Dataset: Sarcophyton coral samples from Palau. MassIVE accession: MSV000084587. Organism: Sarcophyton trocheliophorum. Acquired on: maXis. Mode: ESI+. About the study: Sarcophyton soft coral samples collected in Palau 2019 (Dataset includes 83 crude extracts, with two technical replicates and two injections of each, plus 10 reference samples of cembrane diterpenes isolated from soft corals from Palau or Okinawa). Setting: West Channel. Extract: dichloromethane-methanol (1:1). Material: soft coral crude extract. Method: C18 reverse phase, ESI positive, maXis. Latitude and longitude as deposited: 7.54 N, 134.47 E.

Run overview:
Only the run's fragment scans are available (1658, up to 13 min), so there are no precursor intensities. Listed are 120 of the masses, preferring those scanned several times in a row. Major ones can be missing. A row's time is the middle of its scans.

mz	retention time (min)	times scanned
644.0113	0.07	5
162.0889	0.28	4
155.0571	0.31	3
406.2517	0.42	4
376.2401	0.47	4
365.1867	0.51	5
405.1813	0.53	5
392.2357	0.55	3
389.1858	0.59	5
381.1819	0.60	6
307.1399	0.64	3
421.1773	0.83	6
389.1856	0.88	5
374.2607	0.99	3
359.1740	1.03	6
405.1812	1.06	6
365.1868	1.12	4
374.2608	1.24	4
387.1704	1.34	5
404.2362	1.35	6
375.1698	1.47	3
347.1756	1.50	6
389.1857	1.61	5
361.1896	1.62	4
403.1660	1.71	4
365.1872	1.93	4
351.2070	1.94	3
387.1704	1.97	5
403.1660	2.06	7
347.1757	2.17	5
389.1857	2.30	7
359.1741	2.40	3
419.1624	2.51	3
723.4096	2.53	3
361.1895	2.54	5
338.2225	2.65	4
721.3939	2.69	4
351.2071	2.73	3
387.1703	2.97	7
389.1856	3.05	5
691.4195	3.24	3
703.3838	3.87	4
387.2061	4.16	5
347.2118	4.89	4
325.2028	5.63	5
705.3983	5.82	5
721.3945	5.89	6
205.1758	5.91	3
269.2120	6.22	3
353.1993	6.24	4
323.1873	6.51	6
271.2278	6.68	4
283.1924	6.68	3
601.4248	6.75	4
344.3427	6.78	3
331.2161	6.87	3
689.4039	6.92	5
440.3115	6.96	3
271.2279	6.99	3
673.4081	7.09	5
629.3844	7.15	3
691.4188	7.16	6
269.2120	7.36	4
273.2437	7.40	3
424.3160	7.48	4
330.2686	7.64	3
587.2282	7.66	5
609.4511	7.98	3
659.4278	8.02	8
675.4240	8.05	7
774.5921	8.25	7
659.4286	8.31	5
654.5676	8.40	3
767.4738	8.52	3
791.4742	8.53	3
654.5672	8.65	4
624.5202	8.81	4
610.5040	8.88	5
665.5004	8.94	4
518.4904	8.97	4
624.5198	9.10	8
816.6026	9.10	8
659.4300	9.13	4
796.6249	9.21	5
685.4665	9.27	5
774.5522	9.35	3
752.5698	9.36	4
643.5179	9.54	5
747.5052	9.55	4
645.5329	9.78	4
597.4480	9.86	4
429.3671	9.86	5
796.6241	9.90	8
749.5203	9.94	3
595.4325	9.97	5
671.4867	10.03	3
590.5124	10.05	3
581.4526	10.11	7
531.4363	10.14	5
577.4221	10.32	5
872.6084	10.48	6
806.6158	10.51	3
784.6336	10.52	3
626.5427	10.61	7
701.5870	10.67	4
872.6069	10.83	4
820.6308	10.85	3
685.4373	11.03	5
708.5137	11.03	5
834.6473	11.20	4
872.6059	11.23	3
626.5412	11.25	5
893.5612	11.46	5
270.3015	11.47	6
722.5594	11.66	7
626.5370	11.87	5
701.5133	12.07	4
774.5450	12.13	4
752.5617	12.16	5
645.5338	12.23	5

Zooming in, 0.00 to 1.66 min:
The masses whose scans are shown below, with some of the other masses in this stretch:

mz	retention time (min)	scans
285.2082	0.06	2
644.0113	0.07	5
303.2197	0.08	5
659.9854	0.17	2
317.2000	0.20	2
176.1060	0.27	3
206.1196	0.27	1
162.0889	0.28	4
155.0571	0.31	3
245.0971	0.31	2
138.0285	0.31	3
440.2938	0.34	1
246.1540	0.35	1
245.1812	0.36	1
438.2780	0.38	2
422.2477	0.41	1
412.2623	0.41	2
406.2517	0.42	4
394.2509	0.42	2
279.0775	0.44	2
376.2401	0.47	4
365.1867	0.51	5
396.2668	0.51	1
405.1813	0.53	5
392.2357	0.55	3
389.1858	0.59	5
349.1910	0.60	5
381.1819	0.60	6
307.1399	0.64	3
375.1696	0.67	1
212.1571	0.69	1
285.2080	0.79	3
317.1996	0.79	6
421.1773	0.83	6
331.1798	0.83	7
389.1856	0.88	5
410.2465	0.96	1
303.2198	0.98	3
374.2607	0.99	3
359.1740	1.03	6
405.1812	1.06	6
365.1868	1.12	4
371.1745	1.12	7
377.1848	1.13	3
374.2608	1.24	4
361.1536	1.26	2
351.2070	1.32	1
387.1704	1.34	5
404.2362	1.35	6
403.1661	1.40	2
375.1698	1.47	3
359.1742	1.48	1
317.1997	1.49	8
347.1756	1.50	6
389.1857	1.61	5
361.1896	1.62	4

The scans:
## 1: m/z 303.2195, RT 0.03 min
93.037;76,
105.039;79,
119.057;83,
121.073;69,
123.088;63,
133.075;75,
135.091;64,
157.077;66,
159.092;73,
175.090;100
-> By mass alone: 135.091 C8H11N2+. Formula: undetermined. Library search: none.

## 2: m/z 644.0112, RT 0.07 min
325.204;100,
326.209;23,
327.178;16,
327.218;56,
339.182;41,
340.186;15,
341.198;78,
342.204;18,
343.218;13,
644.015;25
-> Likely inorganic or metal-containing ion. A better scan would help confirm this. (p = 0.78)

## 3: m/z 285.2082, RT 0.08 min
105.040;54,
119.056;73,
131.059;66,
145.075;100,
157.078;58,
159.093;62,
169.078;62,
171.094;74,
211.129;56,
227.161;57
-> Likely inorganic or metal-containing ion. A better scan would help confirm this. (p = 0.68)

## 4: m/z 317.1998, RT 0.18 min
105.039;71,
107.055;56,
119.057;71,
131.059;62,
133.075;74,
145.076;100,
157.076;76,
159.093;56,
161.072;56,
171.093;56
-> Formula: undetermined. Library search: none.

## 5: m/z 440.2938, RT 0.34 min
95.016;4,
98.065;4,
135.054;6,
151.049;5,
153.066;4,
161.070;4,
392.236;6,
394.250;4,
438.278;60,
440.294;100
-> By mass alone: 161.070 C9H9N2O+, 153.066 C7H9N2O2+. Formula: undetermined. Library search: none.

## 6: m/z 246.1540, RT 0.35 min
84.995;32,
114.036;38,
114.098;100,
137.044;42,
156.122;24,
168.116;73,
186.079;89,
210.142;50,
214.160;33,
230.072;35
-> Formula: undetermined. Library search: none.

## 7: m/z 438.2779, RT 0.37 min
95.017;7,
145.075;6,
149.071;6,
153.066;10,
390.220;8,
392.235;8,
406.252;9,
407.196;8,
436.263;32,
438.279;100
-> Mass differences fit C2H6O to 392.235. By mass alone: 153.066 C7H9N2O2+. Formula: undetermined. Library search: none.

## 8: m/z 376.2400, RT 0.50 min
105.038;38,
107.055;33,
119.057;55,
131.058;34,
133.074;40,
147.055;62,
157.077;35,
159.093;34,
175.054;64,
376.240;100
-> Formula: undetermined. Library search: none.

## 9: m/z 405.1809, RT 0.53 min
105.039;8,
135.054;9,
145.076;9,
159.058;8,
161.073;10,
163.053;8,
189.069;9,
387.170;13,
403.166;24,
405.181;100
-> Ion formula probably C24H25N2O4+. A better scan would help confirm this.

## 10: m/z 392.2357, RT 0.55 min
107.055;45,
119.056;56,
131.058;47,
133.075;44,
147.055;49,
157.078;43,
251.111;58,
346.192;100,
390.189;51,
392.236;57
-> Formula: undetermined. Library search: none.

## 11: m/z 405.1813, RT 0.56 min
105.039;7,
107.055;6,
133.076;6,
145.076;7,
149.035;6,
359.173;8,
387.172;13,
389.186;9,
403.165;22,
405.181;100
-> Likely formula C24H24N2O4 ([M+H]+, ion C24H25N2O4+).

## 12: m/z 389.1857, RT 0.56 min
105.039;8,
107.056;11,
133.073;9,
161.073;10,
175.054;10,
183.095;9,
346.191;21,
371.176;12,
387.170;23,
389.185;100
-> Formula: undetermined. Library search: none.

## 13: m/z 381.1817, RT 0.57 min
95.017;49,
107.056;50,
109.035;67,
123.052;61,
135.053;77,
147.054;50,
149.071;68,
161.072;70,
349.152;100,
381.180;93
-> Likely formula C22H24N2O4 ([M+H]+, ion C22H25N2O4+).

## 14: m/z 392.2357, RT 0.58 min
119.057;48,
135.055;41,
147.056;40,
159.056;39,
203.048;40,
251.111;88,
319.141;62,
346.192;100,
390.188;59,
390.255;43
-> Mass differences fit C2H6O to 346.192. Formula: undetermined. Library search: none.

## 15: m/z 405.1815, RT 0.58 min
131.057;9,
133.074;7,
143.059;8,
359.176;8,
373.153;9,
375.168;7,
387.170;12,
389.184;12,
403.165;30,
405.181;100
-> Ion formula probably C24H25N2O4+.

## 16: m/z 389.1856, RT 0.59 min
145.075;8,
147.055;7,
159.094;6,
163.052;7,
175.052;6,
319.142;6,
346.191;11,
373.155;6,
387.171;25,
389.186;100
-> Ion formula probably C24H25N2O3+. Possibly formed in the source.

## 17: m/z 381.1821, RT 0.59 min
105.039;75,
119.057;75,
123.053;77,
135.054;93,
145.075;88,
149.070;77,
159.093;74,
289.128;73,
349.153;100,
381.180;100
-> Ion formula probably C22H25N2O4+.

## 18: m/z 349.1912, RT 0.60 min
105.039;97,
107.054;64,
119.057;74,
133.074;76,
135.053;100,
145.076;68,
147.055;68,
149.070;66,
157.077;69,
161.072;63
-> Ion formula probably C22H25N2O2+. This ion alone may not settle the call. Much of the strong signal is not assigned to this ion.

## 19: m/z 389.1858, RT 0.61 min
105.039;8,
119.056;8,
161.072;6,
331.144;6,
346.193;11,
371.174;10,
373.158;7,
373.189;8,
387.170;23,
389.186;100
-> Mass differences fit H2O to 371.174. Formula: undetermined. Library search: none.

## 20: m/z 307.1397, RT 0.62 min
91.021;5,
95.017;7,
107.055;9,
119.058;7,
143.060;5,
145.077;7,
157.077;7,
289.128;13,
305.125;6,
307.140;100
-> Mass differences fit H2O to 289.128. Formula: undetermined. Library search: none.

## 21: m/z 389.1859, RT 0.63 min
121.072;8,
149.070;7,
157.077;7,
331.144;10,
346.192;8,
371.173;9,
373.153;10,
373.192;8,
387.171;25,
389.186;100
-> Formula: undetermined. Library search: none.

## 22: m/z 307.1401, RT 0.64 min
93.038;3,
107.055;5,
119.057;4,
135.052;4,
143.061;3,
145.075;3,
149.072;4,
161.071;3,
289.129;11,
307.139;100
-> Mass differences fit H2O to 289.129. Formula: undetermined. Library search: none.

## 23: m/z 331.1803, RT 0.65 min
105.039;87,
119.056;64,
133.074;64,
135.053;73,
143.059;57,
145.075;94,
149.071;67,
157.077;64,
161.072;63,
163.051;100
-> Formula: undetermined. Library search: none.

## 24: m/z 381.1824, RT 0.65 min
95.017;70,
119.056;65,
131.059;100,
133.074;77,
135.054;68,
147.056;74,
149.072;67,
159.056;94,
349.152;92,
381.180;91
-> Likely formula C22H24N2O4 ([M+H]+, ion C22H25N2O4+).

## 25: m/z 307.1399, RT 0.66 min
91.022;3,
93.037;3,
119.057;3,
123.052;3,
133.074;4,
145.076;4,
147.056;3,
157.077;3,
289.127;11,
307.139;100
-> Formula: undetermined. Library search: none.

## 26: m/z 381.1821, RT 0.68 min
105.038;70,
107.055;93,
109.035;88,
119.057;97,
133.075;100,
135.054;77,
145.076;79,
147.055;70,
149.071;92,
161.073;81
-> Composition C22H25N2O4+; not identified further. A better scan would help confirm this.

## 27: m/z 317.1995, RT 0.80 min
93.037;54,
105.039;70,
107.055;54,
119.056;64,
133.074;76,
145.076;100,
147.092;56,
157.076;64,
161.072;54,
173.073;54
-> Formula: undetermined. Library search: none.

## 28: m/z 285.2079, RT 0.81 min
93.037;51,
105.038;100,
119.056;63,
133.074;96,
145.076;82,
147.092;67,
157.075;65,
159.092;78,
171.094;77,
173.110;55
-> Formula: undetermined. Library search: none.

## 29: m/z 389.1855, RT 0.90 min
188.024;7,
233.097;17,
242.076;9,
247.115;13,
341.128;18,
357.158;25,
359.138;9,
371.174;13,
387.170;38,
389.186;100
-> Ion formula probably C24H25N2O3+. Possibly formed in the source.

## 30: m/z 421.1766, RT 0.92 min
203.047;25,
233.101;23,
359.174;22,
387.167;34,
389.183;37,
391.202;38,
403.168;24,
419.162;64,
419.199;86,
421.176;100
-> Ion formula probably C24H25N2O5+.

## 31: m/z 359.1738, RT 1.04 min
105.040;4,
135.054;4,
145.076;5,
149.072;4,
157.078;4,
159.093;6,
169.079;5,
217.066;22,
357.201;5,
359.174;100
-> Formula: undetermined. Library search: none.

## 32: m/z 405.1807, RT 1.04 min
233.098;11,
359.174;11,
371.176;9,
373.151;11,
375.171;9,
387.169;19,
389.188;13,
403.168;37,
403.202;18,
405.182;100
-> Ion formula probably C24H25N2O4+. A better scan would help confirm this.

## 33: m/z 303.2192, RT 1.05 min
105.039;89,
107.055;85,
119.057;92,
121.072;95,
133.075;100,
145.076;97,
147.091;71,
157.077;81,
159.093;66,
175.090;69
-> Formula: undetermined. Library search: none.

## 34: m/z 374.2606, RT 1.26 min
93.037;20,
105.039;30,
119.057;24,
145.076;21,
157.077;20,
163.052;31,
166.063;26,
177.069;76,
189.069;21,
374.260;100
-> Formula: undetermined. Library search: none.

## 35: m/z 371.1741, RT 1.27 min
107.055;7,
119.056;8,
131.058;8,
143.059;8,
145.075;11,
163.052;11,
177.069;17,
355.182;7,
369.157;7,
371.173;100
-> Formula: undetermined. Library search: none.

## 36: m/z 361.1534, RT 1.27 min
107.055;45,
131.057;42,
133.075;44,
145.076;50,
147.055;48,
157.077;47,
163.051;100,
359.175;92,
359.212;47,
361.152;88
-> Composition C20H22N2NaO3+; not identified further. This ion alone may not settle the call.

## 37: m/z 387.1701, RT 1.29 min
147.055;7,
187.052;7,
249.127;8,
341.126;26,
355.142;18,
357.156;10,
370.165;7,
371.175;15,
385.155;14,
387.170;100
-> Mass differences fit CH4O to 355.142. Formula: undetermined. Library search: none.

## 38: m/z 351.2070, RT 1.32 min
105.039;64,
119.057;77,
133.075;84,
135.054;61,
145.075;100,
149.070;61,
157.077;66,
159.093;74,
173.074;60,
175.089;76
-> Formula: undetermined. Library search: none.

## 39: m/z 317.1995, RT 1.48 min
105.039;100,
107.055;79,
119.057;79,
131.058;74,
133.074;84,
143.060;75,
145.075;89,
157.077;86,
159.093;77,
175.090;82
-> Formula: undetermined. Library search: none.

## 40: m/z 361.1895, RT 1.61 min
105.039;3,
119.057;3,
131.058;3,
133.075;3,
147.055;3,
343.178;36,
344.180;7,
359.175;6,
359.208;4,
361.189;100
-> Ion formula probably C21H26N2NaO2+. (p = 0.51).
Peaks:
- 147.055 = C8H7N2O+
- 343.178 = C21H24N2NaO+
- 361.189 = C21H26N2NaO2+ precursor

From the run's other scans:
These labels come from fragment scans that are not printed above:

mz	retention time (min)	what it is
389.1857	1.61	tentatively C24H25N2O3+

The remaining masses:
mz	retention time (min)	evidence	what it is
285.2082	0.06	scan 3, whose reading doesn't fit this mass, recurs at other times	no label (perhaps background, or a peak's tail)
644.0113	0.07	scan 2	probably an inorganic or metal-containing ion
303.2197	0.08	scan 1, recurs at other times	no label (perhaps background, or a peak's tail)
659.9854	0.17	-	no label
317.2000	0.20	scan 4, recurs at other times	no label (perhaps background, or a peak's tail)
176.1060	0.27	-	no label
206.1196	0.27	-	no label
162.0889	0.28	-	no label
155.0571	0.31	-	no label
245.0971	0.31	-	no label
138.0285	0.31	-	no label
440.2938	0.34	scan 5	no label
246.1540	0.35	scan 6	no label
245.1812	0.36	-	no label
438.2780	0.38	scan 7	no label
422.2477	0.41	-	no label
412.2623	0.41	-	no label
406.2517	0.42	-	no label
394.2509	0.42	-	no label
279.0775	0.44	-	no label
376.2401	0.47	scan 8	no label
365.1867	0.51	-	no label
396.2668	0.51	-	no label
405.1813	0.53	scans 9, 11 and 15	probably C24H24N2O4 [M+H]+
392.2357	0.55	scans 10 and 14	no label
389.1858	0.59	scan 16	tentatively C24H25N2O3+
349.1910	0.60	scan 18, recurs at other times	tentatively C22H25N2O2+ (the spectrum may be mixed) (perhaps background, or a peak's tail)
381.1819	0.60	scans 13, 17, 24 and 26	probably C22H24N2O4 [M+H]+
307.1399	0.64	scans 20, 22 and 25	no label
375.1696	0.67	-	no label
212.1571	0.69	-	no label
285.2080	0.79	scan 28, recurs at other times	no label (perhaps background, or a peak's tail)
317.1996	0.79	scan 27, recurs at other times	no label (perhaps background, or a peak's tail)
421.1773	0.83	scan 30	tentatively C24H25N2O5+
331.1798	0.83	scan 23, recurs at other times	no label (perhaps background, or a peak's tail)
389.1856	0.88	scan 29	tentatively C24H25N2O3+
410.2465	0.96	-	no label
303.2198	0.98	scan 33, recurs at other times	no label (perhaps background, or a peak's tail)
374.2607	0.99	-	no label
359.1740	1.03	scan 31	no label
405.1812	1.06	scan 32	tentatively C24H25N2O4+
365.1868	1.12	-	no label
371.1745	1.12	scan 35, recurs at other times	no label (perhaps background, or a peak's tail)
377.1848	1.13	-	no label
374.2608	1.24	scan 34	no label
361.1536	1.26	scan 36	probably C20H22N2NaO3+
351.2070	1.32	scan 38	no label
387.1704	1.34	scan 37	no label
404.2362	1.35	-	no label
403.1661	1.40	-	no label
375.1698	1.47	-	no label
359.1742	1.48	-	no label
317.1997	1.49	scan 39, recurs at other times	no label (perhaps background, or a peak's tail)
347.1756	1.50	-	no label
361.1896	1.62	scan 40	tentatively C21H26N2NaO2+